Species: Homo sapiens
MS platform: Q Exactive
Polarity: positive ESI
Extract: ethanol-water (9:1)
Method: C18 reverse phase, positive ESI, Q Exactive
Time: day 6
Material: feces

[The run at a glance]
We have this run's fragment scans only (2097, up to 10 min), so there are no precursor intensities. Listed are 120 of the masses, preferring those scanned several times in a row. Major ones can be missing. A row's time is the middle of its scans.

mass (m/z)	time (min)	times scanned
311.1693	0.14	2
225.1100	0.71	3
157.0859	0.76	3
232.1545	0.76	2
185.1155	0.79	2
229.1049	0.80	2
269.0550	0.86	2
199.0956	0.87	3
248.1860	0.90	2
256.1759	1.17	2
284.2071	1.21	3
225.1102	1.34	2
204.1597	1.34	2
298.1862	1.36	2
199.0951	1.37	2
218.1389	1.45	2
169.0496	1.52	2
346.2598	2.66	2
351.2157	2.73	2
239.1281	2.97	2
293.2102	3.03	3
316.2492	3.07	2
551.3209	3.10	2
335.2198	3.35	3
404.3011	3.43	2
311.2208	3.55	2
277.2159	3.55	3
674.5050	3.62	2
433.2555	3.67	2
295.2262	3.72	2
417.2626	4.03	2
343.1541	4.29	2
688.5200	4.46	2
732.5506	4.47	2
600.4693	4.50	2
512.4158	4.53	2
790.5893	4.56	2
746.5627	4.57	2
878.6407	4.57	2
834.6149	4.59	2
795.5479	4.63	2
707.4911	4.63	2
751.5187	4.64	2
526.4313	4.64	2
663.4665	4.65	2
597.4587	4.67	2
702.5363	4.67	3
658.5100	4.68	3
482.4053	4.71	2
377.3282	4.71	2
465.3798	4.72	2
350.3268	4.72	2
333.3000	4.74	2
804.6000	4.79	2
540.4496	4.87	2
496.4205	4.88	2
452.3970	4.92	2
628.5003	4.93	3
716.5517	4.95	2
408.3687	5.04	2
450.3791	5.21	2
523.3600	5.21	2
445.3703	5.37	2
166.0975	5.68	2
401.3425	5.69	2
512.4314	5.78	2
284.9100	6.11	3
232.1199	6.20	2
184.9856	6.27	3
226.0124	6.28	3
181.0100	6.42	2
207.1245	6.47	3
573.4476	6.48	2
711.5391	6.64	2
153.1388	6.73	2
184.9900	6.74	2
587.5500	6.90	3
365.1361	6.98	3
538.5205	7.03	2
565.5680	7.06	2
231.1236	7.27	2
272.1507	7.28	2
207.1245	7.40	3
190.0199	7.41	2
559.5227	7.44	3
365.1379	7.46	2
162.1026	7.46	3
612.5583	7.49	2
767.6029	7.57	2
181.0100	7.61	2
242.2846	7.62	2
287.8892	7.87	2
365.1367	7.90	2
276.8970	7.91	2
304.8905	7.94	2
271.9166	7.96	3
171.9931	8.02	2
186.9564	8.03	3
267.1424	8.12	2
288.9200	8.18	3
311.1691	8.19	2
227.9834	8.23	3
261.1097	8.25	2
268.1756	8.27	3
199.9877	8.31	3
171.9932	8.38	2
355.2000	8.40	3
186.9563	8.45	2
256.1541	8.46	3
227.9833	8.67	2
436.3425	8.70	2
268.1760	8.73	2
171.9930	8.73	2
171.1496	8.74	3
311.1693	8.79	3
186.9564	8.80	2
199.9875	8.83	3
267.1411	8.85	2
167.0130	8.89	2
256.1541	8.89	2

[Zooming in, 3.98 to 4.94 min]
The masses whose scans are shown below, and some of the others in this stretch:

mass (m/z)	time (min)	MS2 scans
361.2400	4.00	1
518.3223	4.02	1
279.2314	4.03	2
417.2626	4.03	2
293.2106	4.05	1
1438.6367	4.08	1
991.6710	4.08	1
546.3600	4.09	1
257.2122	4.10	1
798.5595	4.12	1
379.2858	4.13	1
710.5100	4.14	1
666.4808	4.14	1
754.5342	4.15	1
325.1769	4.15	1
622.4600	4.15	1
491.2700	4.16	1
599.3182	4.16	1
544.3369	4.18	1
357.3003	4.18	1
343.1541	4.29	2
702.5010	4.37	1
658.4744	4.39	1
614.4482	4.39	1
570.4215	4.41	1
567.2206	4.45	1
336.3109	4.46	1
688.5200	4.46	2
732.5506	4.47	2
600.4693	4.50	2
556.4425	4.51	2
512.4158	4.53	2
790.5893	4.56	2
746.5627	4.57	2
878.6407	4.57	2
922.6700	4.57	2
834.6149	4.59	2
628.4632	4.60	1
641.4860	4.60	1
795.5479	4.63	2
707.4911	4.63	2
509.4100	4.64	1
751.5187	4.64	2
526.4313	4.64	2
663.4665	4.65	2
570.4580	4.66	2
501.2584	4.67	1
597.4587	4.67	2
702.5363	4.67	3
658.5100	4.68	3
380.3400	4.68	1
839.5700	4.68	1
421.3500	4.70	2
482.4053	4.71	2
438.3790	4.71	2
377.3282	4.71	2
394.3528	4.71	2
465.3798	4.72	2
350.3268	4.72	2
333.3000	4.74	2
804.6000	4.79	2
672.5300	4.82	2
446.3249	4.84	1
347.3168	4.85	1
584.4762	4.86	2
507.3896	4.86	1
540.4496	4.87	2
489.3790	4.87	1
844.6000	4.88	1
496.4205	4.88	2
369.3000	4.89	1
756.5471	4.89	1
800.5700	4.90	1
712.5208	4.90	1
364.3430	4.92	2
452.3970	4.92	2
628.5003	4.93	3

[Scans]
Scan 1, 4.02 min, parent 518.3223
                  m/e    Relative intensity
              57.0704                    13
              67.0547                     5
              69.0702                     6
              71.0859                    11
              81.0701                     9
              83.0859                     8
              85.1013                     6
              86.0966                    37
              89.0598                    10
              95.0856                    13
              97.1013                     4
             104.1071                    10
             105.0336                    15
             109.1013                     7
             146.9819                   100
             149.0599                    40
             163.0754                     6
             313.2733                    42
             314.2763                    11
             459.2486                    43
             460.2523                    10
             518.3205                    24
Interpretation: Level 3: C24H50NO7P | [M+Na]+ | LPC 16:0 or isomer. Class: lysophosphatidylcholine.
Peaks: 57.0704 C4H9+ | 67.0547 C5H7+ | 69.0702 C5H9+ | 71.0859 C5H11+ | 81.0701 C6H9+ | 83.0859 C6H11+ | 85.1013 C6H13+ | 86.0966 C5H12N+ | 95.0856 C7H11+ | 97.1013 C7H13+ | 104.1071 C5H14NO+ | 109.1013 C8H13+ | 146.9819 C2H5NaO4P+ | 313.2733 C19H37O3+ | 459.2486 C21H41NaO7P+ (loss of C3H9N) | 518.3205 C24H50NNaO7P+ precursor

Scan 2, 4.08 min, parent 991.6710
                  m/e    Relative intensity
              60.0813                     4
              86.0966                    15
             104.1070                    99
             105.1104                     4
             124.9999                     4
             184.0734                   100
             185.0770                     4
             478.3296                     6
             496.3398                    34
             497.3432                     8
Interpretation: Comes out with scan 1, and together they fit one molecule, C24H50NO7P, as [M+Na]+ there and [2M+H]+ here. So this ion is probably C48H101N2O14P2+.
Peaks: 60.0813 C3H10N+ | 86.0966 C5H12N+ | 104.1070 C5H14NO+ | 124.9999 C2H6O4P+ | 184.0734 C5H15NO4P+

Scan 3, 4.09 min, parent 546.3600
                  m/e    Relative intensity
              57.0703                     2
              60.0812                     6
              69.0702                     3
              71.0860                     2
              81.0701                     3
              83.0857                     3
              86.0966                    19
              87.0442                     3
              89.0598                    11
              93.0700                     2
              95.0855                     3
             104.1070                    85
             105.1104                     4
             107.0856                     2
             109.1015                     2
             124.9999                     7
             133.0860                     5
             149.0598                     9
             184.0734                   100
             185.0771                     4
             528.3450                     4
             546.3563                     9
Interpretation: Ion formula C28H53NO7P+; adduct and structure open. (p = 0.94). Likely class: Glycerophospholipids.
Peaks: 60.0812 C3H10N+ | 86.0966 C5H12N+ | 104.1070 C5H14NO+ | 124.9999 C2H6O4P+ | 149.0598 C9H9O2+ | 184.0734 C5H15NO4P+ | 546.3563 C28H53NO7P+ precursor

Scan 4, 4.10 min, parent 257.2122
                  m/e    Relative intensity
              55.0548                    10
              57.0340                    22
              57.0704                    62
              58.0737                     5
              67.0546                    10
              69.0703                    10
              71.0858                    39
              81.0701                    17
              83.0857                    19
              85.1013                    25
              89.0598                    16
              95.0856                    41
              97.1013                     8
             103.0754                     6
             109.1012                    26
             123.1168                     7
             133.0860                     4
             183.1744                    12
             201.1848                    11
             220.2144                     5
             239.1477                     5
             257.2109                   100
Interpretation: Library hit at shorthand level: MG 12:0 | C15H30O4 | [M+H-H2O]+. The spectrum gives chain length, not branching or attachment site.
Peaks: 55.0548 C4H7+ | 57.0340 C3H5O+ | 57.0704 C4H9+ | 67.0546 C5H7+ | 69.0703 C5H9+ | 71.0858 C5H11+ | 81.0701 C6H9+ | 83.0857 C6H11+ | 85.1013 C6H13+ | 95.0856 C7H11+ | 97.1013 C7H13+ | 103.0754 C5H11O2+ | 109.1012 C8H13+ | 123.1168 C9H15+ | 183.1744 C12H23O+ (loss of C3H6O2) | 201.1848 C12H25O2+ (loss of C3H4O) | 257.2109 C15H29O3+ precursor

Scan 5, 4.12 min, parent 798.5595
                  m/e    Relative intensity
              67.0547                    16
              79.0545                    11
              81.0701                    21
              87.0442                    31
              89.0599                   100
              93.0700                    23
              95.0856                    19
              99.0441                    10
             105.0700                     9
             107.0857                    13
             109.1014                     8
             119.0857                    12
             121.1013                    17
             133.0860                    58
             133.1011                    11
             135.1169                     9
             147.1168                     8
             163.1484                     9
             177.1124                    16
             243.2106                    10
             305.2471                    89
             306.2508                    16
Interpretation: Low-mass fragments fit 163.1484 C12H19+, 147.1168 C11H15+, 135.1169 C10H15+, 121.1013 C9H13+, 119.0857 C9H11+, 109.1014 C8H13+, 107.0857 C8H11+, 105.0700 C8H9+, 95.0856 C7H11+, 93.0700 C7H9+, 89.0599 C4H9O2+, 87.0442 C4H7O2+, 81.0701 C6H9+, 79.0545 C6H7+, 67.0547 C5H7+.

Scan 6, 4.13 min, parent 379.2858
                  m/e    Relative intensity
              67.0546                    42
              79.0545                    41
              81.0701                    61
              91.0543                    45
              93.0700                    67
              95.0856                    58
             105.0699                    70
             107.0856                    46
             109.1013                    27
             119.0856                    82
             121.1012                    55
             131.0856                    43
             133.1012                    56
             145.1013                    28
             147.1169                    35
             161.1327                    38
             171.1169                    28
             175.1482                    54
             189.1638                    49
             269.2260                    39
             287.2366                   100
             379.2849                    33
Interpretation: [M+H]+ of MG 20:4, C23H38O4. (p = 0.93).
Peaks: 67.0546 C5H7+ | 79.0545 C6H7+ | 81.0701 C6H9+ | 91.0543 C7H7+ | 93.0700 C7H9+ | 95.0856 C7H11+ | 105.0699 C8H9+ | 107.0856 C8H11+ | 109.1013 C8H13+ | 119.0856 C9H11+ | 121.1012 C9H13+ | 131.0856 C10H11+ | 145.1013 C11H13+ | 147.1169 C11H15+ | 161.1327 C12H17+ | 171.1169 C13H15+ | 175.1482 C13H19+ | 189.1638 C14H21+ | 269.2260 C20H29+ | 287.2366 C20H31O+ (loss of C3H8O3) | 379.2849 C23H39O4+ precursor

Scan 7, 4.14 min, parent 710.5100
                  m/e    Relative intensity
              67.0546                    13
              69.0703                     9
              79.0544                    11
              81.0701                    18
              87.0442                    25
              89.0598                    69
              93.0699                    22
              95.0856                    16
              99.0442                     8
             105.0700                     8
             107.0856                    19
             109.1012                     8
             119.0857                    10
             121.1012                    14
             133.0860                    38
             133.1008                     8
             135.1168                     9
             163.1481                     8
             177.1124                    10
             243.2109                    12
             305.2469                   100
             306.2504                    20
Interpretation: Low-mass fragments fit 163.1481 C12H19+, 135.1168 C10H15+, 121.1012 C9H13+, 119.0857 C9H11+, 109.1012 C8H13+, 107.0856 C8H11+, 105.0700 C8H9+, 95.0856 C7H11+, 93.0699 C7H9+, 89.0598 C4H9O2+, 87.0442 C4H7O2+, 81.0701 C6H9+, 79.0544 C6H7+, 69.0703 C5H9+, 67.0546 C5H7+.

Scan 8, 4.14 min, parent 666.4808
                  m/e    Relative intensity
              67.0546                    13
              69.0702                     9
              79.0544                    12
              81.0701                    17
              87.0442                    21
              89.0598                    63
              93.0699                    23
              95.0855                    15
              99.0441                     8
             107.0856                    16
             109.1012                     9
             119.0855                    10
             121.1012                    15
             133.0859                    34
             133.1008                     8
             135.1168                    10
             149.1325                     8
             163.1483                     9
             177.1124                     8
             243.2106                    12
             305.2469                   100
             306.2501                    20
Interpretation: Candidate ion formulas, none certain: C34H68NO11+, score 0.17. Low-mass fragments fit 163.1483 C12H19+, 149.1325 C11H17+, 135.1168 C10H15+, 121.1012 C9H13+, 119.0855 C9H11+, 109.1012 C8H13+, 107.0856 C8H11+, 95.0855 C7H11+, 93.0699 C7H9+, 89.0598 C4H9O2+, 87.0442 C4H7O2+, 81.0701 C6H9+, 79.0544 C6H7+, 69.0702 C5H9+, 67.0546 C5H7+.

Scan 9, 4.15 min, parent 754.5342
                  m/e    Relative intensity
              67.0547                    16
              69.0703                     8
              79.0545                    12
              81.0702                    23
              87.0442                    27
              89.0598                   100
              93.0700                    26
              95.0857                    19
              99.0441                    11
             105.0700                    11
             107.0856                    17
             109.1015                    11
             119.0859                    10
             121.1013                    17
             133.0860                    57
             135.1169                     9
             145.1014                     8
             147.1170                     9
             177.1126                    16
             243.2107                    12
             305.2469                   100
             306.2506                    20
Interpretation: Low-mass fragments fit 147.1170 C11H15+, 145.1014 C11H13+, 135.1169 C10H15+, 121.1013 C9H13+, 119.0859 C9H11+, 109.1015 C8H13+, 107.0856 C8H11+, 105.0700 C8H9+, 95.0857 C7H11+, 93.0700 C7H9+, 89.0598 C4H9O2+, 87.0442 C4H7O2+, 81.0702 C6H9+, 79.0545 C6H7+, 69.0703 C5H9+, 67.0547 C5H7+.

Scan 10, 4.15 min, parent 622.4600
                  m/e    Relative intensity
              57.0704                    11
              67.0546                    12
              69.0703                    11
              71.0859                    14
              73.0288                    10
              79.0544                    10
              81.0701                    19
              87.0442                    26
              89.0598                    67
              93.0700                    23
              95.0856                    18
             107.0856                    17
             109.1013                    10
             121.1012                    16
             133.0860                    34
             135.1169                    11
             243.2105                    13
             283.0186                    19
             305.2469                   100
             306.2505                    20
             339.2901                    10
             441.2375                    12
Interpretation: Low-mass fragments fit 135.1169 C10H15+, 121.1012 C9H13+, 109.1013 C8H13+, 107.0856 C8H11+, 95.0856 C7H11+, 93.0700 C7H9+, 89.0598 C4H9O2+, 87.0442 C4H7O2+, 81.0701 C6H9+, 79.0544 C6H7+, 73.0288 C3H5O2+, 71.0859 C5H11+, 69.0703 C5H9+, 67.0546 C5H7+, 57.0704 C4H9+.

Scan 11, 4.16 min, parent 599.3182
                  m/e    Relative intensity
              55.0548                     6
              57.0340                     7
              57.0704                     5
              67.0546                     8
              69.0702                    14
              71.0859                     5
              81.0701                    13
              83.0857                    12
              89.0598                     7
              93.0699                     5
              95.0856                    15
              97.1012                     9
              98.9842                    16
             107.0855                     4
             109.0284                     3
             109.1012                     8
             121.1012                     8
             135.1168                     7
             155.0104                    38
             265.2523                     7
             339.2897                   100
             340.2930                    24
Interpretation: [M+H]+ of LPI 18:1, C27H51O12P. (p = 0.95).
Peaks: 55.0548 C4H7+ | 57.0340 C3H5O+ | 57.0704 C4H9+ | 67.0546 C5H7+ | 69.0702 C5H9+ | 71.0859 C5H11+ | 81.0701 C6H9+ | 83.0857 C6H11+ | 89.0598 C4H9O2+ | 93.0699 C7H9+ | 95.0856 C7H11+ | 97.1012 C7H13+ | 98.9842 H4O4P+ | 107.0855 C8H11+ | 109.1012 C8H13+ | 121.1012 C9H13+ | 135.1168 C10H15+ | 155.0104 C3H8O5P+ | 265.2523 C18H33O+ | 339.2897 C21H39O3+

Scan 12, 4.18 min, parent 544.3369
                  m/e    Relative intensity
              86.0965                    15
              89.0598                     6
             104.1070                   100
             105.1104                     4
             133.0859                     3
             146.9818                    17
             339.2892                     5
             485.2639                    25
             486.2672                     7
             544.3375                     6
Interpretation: [M+Na]+ of LPC 18:1, C26H52NO7P; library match, given at the level the spectrum supports. (lysophosphatidylcholine).
Peaks: 86.0965 C5H12N+ | 104.1070 C5H14NO+ | 146.9818 C2H5NaO4P+ | 485.2639 C23H43NaO7P+ (loss of C3H9N) | 544.3375 C26H52NNaO7P+ precursor

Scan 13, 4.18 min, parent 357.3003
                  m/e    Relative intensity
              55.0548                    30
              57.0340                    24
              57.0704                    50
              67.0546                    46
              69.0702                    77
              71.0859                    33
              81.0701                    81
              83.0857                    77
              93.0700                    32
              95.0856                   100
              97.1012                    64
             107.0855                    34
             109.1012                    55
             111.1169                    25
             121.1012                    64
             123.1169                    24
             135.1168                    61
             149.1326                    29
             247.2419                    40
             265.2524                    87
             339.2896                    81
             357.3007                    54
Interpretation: [M+H]+ of MG 18:1, C21H40O4. (p = 0.96).
Peaks: 55.0548 C4H7+ | 57.0340 C3H5O+ | 57.0704 C4H9+ | 67.0546 C5H7+ | 69.0702 C5H9+ | 71.0859 C5H11+ | 81.0701 C6H9+ | 83.0857 C6H11+ | 93.0700 C7H9+ | 95.0856 C7H11+ | 97.1012 C7H13+ | 107.0855 C8H11+ | 109.1012 C8H13+ | 111.1169 C8H15+ | 121.1012 C9H13+ | 123.1169 C9H15+ | 135.1168 C10H15+ | 149.1326 C11H17+ | 247.2419 C18H31+ | 265.2524 C18H33O+ (loss of C3H8O3) | 339.2896 C21H39O3+ (loss of H2O) | 357.3007 C21H41O4+ precursor

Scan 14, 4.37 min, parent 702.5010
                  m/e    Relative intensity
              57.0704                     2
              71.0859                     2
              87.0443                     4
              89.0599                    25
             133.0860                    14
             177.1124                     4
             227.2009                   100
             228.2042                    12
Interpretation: [M+NH4]+ of C34H68O13; probably CCCCCCCCCCCC(=O)OCCOCCOCCOCCOCCOCCOCCOCCOCCOCCOCCO or a near isomer. (p = 0.75). Likely class: Fatty Acyls.
Peaks: 89.0599 C4H9O2+ | 227.2009 C14H27O2+

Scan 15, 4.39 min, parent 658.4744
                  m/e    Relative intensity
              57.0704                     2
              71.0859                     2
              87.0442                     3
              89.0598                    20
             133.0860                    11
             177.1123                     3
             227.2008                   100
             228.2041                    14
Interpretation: [M+NH4]+ of C32H64O12; a weak lead is CCCCCCCCCCCC(=O)OCCOCCOCCOCCOCCOCCOCCOCCOCCOCCO or something close to it. (p = 0.69).
Peaks: 89.0598 C4H9O2+ | 227.2008 C14H27O2+

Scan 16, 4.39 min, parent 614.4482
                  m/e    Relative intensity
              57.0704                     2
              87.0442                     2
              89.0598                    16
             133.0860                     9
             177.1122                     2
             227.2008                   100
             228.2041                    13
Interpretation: [M+NH4]+ of C30H60O11; a weak lead is CCCCCCCCCCCC(=O)OCCOCCOCCOCCOCCOCCOCCOCCOCCO or something close to it. (p = 0.62). Likely class: Fatty Acyls.
Peaks: 89.0598 C4H9O2+ | 227.2008 C14H27O2+

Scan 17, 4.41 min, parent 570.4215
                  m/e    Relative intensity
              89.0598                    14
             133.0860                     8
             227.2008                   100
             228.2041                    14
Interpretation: [M+NH4]+ of C28H56O10; probably CCCCCCCCCCCC(=O)OCCOCCOCCOCCOCCOCCOCCOCCO or a near isomer. (p = 0.76). Likely class: Fatty Acyls.
Peaks: 89.0598 C4H9O2+ | 227.2008 C14H27O2+

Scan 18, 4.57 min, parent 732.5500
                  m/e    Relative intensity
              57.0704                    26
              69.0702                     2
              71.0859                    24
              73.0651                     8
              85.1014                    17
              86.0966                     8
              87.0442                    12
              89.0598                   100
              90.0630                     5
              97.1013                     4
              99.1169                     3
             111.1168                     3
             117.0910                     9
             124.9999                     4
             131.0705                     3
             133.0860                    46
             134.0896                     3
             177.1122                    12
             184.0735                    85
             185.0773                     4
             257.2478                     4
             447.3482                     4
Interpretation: [M+H]+ of PC 32:1, C40H78NO8P (rule-based lipid annotation).
Peaks: 57.0704 C4H9+ | 71.0859 C5H11+ | 73.0651 C4H9O+ | 85.1014 C6H13+ | 86.0966 C5H12N+ | 87.0442 C4H7O2+ | 97.1013 C7H13+ | 117.0910 C6H13O2+ | 184.0735 C5H15NO4P+

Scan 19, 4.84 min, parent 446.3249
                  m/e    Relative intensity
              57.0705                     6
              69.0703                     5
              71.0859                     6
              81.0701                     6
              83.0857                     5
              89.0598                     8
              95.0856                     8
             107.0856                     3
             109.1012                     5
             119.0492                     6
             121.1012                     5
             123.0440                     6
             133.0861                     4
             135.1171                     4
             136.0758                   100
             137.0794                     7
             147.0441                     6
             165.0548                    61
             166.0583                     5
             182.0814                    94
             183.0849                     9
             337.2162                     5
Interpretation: Ion formula C27H44NO4+; adduct and structure open. (p = 1.00). Likely class: Carboxylic acids and derivatives.
Peaks: 57.0705 C4H9+ | 69.0703 C5H9+ | 71.0859 C5H11+ | 81.0701 C6H9+ | 83.0857 C6H11+ | 95.0856 C7H11+ | 109.1012 C8H13+ | 119.0492 C8H7O+ | 121.1012 C9H13+ | 123.0440 C7H7O2+ | 136.0758 C8H10NO+ | 147.0441 C9H7O2+ | 165.0548 C9H9O3+ | 182.0814 C9H12NO3+

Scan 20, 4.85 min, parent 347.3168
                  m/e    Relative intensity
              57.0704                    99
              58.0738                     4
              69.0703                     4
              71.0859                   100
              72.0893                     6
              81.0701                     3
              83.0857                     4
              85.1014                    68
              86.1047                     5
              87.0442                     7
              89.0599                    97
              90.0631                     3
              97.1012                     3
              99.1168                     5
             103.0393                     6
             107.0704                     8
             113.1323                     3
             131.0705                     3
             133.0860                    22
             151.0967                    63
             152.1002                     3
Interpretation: [M+H]+ of C20H42O4; probably 2-[2-(2-tetradecoxyethoxy)ethoxy]ethanol, CCCCCCCCCCCCCCOCCOCCOCCO or a near isomer. (p = 0.70). Likely class: Organooxygen compounds.
Peaks: 57.0704 C4H9+ | 71.0859 C5H11+ | 83.0857 C6H11+ | 85.1014 C6H13+ | 87.0442 C4H7O2+ | 99.1168 C7H15+ | 103.0393 C4H7O3+ | 107.0704 C4H11O3+ | 151.0967 C6H15O4+

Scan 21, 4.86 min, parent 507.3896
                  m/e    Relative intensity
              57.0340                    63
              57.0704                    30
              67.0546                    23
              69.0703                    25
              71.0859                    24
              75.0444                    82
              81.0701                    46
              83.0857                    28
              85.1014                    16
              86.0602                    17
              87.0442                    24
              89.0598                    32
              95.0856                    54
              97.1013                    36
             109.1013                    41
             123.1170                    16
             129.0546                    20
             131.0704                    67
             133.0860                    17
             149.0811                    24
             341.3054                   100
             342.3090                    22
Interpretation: [M+H]+ of C27H54O8; a weak lead is CCCCCCCCCCCCCCCCCC(=O)OCC(O)COCC(O)COCC(O)CO or something close to it. (p = 0.51). Likely class: Glycerolipids.
Structure candidates for C27H54O8 [M+H]+, most likely first: CCCCCCCCCCCCCCCCCC(=O)OCC(O)COCC(O)COCC(O)CO 27% | CC(C)CCCCCCCCCCCCCCC(=O)OCC(O)COCC(O)COCC(O)CO 13% | 1,3-bis(2,3-dihydroxypropoxy)propan-2-yl octadecanoate, CCCCCCCCCCCCCCCCCC(=O)OC(COCC(O)CO)COCC(O)CO 5% | something else 55%
Peaks: 57.0340 C3H5O+ | 57.0704 C4H9+ | 67.0546 C5H7+ | 69.0703 C5H9+ | 71.0859 C5H11+ | 75.0444 C3H7O2+ | 81.0701 C6H9+ | 83.0857 C6H11+ | 85.1014 C6H13+ | 87.0442 C4H7O2+ | 95.0856 C7H11+ | 97.1013 C7H13+ | 109.1013 C8H13+ | 123.1170 C9H15+ | 129.0546 C6H9O3+ | 131.0704 C6H11O3+ | 149.0811 C6H13O4+ | 341.3054 C21H41O3+

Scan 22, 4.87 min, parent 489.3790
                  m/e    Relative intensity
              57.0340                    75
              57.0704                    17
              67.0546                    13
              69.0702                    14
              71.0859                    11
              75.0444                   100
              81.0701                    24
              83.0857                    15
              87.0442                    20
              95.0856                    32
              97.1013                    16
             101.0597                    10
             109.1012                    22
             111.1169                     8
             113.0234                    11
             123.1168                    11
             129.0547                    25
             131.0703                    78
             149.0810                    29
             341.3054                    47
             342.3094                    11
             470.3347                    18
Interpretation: Elutes with scan 21, and together they fit one molecule, C27H54O8, as [M+H]+ there and [M+H-H2O]+ here. The ion is then C27H53O7+.
Peaks: 57.0340 C3H5O+ | 57.0704 C4H9+ | 67.0546 C5H7+ | 69.0702 C5H9+ | 71.0859 C5H11+ | 75.0444 C3H7O2+ | 81.0701 C6H9+ | 83.0857 C6H11+ | 87.0442 C4H7O2+ | 95.0856 C7H11+ | 97.1013 C7H13+ | 101.0597 C5H9O2+ | 109.1012 C8H13+ | 111.1169 C8H15+ | 113.0234 C5H5O3+ | 123.1168 C9H15+ | 129.0547 C6H9O3+ | 131.0703 C6H11O3+ | 149.0810 C6H13O4+ | 341.3054 C21H41O3+

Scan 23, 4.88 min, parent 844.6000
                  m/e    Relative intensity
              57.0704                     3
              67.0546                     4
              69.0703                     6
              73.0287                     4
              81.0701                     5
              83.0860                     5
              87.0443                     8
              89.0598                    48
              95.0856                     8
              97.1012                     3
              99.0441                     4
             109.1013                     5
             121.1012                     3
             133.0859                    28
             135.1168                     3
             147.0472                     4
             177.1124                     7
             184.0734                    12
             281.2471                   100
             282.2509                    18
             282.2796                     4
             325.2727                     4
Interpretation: Best ion formula, uncertain: C42H86NO15+. (p = 0.69).
Structure candidates for C42H82O15 [M+NH4]+, most likely first: CCCCCCC=CCCCCCCCC(=O)OCCOCCOCCOCCOCCOCCOCCOCCOCCOCCOCCOCCOCCO (in silico) 13% | something else 87%
Peaks: 69.0703 C5H9+ | 73.0287 C3H5O2+ | 81.0701 C6H9+ | 83.0860 C6H11+ | 87.0443 C4H7O2+ | 89.0598 C4H9O2+ | 95.0856 C7H11+ | 99.0441 C5H7O2+ | 109.1013 C8H13+ | 177.1124 C8H17O4+ | 281.2471 C18H33O2+

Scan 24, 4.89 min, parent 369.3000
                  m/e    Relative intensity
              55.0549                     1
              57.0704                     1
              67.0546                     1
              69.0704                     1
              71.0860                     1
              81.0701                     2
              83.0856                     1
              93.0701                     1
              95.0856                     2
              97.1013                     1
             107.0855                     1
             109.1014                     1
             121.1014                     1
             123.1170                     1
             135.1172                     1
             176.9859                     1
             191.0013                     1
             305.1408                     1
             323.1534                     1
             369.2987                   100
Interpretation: Elutes with scan 20, and together they fit one molecule, C20H42O4, as [M+H]+ there and [M+Na]+ here. Going by this scan only: Ion formula C22H41O4+; adduct and structure open. (p = 1.00).
Peaks: 55.0549 C4H7+ | 57.0704 C4H9+ | 67.0546 C5H7+ | 69.0704 C5H9+ | 71.0860 C5H11+ | 81.0701 C6H9+ | 83.0856 C6H11+ | 93.0701 C7H9+ | 95.0856 C7H11+ | 97.1013 C7H13+ | 107.0855 C8H11+ | 109.1014 C8H13+ | 121.1014 C9H13+ | 123.1170 C9H15+ | 135.1172 C10H15+ | 369.2987 C22H41O4+ precursor

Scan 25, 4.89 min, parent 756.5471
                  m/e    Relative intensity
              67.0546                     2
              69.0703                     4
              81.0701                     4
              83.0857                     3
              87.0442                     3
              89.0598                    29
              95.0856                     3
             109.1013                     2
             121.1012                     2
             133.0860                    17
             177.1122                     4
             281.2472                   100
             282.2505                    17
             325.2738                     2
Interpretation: Likely formula C38H74O13 ([M+NH4]+, ion C38H78NO13+). (p = 0.95).
Structure candidates for C38H74O13 [M+NH4]+, most likely first: CCCCCCC=CCCCCCCCC(=O)OCCOCCOCCOCCOCCOCCOCCOCCOCCOCCOCCO (in silico) 10% | CCCCCCC(O)CC=CCCCCCCCC(=O)OCCOCCOCCOCCOCCOCCOCCOCCOCCOCCO (in silico) 3% | something else 87%
Peaks: 81.0701 C6H9+ | 89.0598 C4H9O2+ | 281.2472 C18H33O2+

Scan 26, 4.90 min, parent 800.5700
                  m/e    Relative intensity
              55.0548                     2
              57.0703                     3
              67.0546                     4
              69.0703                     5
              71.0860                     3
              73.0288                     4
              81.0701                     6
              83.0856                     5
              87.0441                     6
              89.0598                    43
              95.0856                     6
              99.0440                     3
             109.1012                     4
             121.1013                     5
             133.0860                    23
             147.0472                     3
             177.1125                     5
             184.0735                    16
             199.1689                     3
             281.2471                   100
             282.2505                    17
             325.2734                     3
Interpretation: Likely formula C40H78O14 ([M+NH4]+, ion C40H82NO14+). (p = 0.87).
Structure candidates for C40H78O14 [M+NH4]+, most likely first: CCCCCCC=CCCCCCCCC(=O)OCCOCCOCCOCCOCCOCCOCCOCCOCCOCCOCCOCCO (in silico) 13% | CCCCCCC(O)CC=CCCCCCCCC(=O)OCCOCCOCCOCCOCCOCCOCCOCCOCCOCCOCCO (in silico) 4% | something else 83%
Peaks: 69.0703 C5H9+ | 73.0288 C3H5O2+ | 81.0701 C6H9+ | 83.0856 C6H11+ | 87.0441 C4H7O2+ | 89.0598 C4H9O2+ | 95.0856 C7H11+ | 121.1013 C9H13+ | 177.1125 C8H17O4+ | 281.2471 C18H33O2+

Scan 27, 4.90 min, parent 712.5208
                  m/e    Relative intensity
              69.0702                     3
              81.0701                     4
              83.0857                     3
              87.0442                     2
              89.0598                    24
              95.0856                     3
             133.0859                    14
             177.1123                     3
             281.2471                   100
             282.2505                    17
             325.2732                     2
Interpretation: Likely formula C36H70O12 ([M+NH4]+, ion C36H74NO12+). (p = 0.96). Likely class: Fatty Acyls.
Structure candidates for C36H70O12 [M+NH4]+, most likely first: CCCCCCC(O)CC=CCCCCCCCC(=O)OCCOCCOCCOCCOCCOCCOCCOCCOCCO (in silico) 7% | CCCCCCC=CCCCCCCCC(=O)OCCOCCOCCOCCOCCOCCOCCOCCOCCOCCO (in silico) 3% | something else 90%
Peaks: 89.0598 C4H9O2+ | 281.2471 C18H33O2+

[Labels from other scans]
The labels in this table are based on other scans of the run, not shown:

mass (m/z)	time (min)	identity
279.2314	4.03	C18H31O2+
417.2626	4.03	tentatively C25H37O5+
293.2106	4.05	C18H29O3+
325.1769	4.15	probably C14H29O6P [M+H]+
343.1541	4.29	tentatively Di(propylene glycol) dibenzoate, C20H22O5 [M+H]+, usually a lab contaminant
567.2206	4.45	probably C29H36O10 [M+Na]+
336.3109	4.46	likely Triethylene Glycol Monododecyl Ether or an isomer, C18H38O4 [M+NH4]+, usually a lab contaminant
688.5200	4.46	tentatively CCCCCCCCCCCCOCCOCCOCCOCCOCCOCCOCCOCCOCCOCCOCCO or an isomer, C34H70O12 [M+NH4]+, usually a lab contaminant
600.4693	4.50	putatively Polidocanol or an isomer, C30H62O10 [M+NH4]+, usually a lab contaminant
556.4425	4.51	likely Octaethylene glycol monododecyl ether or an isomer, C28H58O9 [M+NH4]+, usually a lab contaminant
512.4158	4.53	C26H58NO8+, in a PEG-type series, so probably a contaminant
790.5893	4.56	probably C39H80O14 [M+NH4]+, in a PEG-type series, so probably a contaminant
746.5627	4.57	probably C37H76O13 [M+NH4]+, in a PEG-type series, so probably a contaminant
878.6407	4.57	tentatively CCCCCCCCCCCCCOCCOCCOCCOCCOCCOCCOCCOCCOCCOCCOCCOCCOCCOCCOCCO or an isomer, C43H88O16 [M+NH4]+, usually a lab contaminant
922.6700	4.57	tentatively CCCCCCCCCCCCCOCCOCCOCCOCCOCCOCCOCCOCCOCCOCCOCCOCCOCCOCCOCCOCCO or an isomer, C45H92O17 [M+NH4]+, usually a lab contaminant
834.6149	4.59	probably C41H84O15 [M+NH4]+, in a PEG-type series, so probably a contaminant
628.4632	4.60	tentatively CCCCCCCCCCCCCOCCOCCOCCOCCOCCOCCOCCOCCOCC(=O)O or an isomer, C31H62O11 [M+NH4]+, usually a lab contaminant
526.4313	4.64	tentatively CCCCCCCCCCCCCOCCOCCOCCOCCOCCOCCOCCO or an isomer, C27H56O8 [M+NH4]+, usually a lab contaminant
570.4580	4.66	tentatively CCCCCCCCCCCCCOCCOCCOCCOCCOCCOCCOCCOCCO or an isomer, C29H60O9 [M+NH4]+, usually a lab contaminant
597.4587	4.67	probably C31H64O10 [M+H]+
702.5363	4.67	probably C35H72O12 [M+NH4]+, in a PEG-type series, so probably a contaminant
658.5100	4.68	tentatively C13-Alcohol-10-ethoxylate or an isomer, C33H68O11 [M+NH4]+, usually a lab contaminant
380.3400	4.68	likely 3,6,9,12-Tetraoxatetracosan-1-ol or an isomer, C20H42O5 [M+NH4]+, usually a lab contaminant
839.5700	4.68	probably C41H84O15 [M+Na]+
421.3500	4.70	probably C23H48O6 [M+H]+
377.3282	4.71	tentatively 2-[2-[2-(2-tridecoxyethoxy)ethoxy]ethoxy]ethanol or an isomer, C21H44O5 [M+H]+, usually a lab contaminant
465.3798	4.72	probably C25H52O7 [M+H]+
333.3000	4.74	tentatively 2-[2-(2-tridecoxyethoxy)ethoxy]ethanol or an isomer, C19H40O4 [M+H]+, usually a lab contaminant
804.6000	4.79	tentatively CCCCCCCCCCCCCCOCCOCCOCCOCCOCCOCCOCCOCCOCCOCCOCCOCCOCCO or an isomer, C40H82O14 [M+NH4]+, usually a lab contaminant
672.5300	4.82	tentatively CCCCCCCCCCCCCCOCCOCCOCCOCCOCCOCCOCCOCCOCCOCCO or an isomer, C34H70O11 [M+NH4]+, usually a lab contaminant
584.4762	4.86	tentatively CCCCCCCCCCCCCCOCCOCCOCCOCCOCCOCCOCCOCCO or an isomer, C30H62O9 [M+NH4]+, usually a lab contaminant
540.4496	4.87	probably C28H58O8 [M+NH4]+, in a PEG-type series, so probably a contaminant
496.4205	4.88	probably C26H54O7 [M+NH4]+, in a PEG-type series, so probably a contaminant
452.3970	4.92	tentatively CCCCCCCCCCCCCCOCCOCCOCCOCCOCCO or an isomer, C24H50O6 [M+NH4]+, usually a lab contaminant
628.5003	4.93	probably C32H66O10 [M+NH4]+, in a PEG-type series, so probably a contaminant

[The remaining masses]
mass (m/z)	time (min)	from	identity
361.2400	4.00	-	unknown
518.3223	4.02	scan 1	tentatively LPC 16:0 or an isomer, C24H50NO7P [M+Na]+
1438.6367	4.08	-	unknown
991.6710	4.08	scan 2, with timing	probably [2M+H]+ of the molecule that gives 518.3223 (tentatively LPC 16:0 or an isomer)
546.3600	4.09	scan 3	C28H53NO7P+
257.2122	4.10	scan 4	putatively MG 12:0, C15H30O4 [M+H-H2O]+
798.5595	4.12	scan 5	unknown
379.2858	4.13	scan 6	MG 20:4, C23H38O4 [M+H]+
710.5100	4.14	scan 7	unknown
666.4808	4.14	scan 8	unknown
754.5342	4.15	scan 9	unknown
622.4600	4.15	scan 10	unknown
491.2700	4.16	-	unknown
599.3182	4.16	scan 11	LPI 18:1, C27H51O12P [M+H]+
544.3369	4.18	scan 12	putatively LPC 18:1, C26H52NO7P [M+Na]+
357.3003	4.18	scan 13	MG 18:1, C21H40O4 [M+H]+
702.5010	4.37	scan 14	likely CCCCCCCCCCCC(=O)OCCOCCOCCOCCOCCOCCOCCOCCOCCOCCOCCO or an isomer, C34H68O13 [M+NH4]+, usually a lab contaminant
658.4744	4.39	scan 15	tentatively CCCCCCCCCCCC(=O)OCCOCCOCCOCCOCCOCCOCCOCCOCCOCCO or an isomer, C32H64O12 [M+NH4]+, usually a lab contaminant
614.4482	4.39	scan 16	tentatively CCCCCCCCCCCC(=O)OCCOCCOCCOCCOCCOCCOCCOCCOCCO or an isomer, C30H60O11 [M+NH4]+, usually a lab contaminant
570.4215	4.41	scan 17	likely CCCCCCCCCCCC(=O)OCCOCCOCCOCCOCCOCCOCCOCCO or an isomer, C28H56O10 [M+NH4]+, usually a lab contaminant
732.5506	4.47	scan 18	PC 32:1, C40H78NO8P [M+H]+, though it lies in a PEG-type series
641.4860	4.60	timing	probably [M+H]+ of the molecule that gives 658.5100 (tentatively C13-Alcohol-10-ethoxylate or an isomer), usually a lab contaminant
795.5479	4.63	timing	probably [M+Na]+ of the molecule that gives 790.5893 (C39H80O14), in a PEG-type series, so probably a contaminant
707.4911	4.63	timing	probably [M+Na]+ of the molecule that gives 702.5363 (C35H72O12), in a PEG-type series, so probably a contaminant
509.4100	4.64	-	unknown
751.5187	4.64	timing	probably [M+Na]+ of the molecule that gives 746.5627 (C37H76O13), in a PEG-type series, so probably a contaminant
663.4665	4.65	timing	probably [M+Na]+ of the molecule that gives 658.5100 (tentatively C13-Alcohol-10-ethoxylate or an isomer), usually a lab contaminant
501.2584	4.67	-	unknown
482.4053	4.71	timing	probably [M+NH4]+ of the molecule that gives 465.3798 (C25H52O7)
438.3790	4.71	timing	probably [M+NH4]+ of the molecule that gives 421.3500 (C23H48O6)
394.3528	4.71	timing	probably [M+NH4]+ of the molecule that gives 377.3282 (C21H44O5), usually a lab contaminant
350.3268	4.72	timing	probably [M+NH4]+ of the molecule that gives 333.3000 (tentatively 2-[2-(2-tridecoxyethoxy)ethoxy]ethanol or an isomer), usually a lab contaminant
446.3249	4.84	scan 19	C27H44NO4+
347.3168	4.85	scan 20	likely 2-[2-(2-tetradecoxyethoxy)ethoxy]ethanol or an isomer, C20H42O4 [M+H]+, usually a lab contaminant
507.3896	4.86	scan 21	tentatively CCCCCCCCCCCCCCCCCC(=O)OCC(O)COCC(O)COCC(O)CO or an isomer, C27H54O8 [M+H]+, usually a lab contaminant
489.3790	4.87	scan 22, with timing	probably [M+H-H2O]+ of the molecule that gives 507.3896 (tentatively CCCCCCCCCCCCCCCCCC(=O)OCC(O)COCC(O)COCC(O)CO or an isomer), usually a lab contaminant
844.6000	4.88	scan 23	tentatively C42H86NO15+
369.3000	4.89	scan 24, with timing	C22H41O4+, though it may just be [M+Na]+ of the molecule that gives 347.3168 (likely 2-[2-(2-tetradecoxyethoxy)ethoxy]ethanol or an isomer), usually a lab contaminant
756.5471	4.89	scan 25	probably C38H74O13 [M+NH4]+
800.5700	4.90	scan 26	probably C40H78O14 [M+NH4]+
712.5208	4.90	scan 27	probably C36H70O12 [M+NH4]+
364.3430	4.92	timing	probably [M+NH4]+ of the molecule that gives 347.3168 (likely 2-[2-(2-tetradecoxyethoxy)ethoxy]ethanol or an isomer), usually a lab contaminant

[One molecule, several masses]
- At 4.02 min, 2 masses probably come from one molecule, tentatively LPC 16:0 or an isomer (C24H50NO7P): 518.3223 [M+Na]+ and 991.6710 [2M+H]+.
- At 4.56 min, 2 masses probably come from one molecule, C39H80O14, in a PEG-type series, so probably a contaminant: 790.5893 [M+NH4]+ and 795.5479 [M+Na]+.
- At 4.57 min, 2 masses probably come from one molecule, C37H76O13, in a PEG-type series, so probably a contaminant: 746.5627 [M+NH4]+ and 751.5187 [M+Na]+.
- At 4.67 min, 2 masses probably come from one molecule, C35H72O12, in a PEG-type series, so probably a contaminant: 702.5363 [M+NH4]+ and 707.4911 [M+Na]+.
- At 4.68 min, 3 masses probably come from one molecule, tentatively C13-Alcohol-10-ethoxylate or an isomer (C33H68O11), usually a lab contaminant: 658.5100 [M+NH4]+, 641.4860 [M+H]+ and 663.4665 [M+Na]+.
- At 4.70 min, 2 masses probably come from one molecule, C23H48O6: 421.3500 [M+H]+ and 438.3790 [M+NH4]+.
- At 4.71 min, 2 masses probably come from one molecule, tentatively 2-[2-[2-(2-tridecoxyethoxy)ethoxy]ethoxy]ethanol or an isomer (C21H44O5), usually a lab contaminant: 377.3282 [M+H]+ and 394.3528 [M+NH4]+.
- At 4.72 min, 2 masses probably come from one molecule, C25H52O7: 465.3798 [M+H]+ and 482.4053 [M+NH4]+.
- At 4.74 min, 2 masses probably come from one molecule, tentatively 2-[2-(2-tridecoxyethoxy)ethoxy]ethanol or an isomer (C19H40O4), usually a lab contaminant: 333.3000 [M+H]+ and 350.3268 [M+NH4]+.
- At 4.85 min, 2 masses probably come from one molecule, likely 2-[2-(2-tetradecoxyethoxy)ethoxy]ethanol or an isomer (C20H42O4), usually a lab contaminant: 347.3168 [M+H]+ and 364.3430 [M+NH4]+.
- At 4.86 min, 2 masses probably come from one molecule, tentatively CCCCCCCCCCCCCCCCCC(=O)OCC(O)COCC(O)COCC(O)CO or an isomer (C27H54O8), usually a lab contaminant: 507.3896 [M+H]+ and 489.3790 [M+H-H2O]+.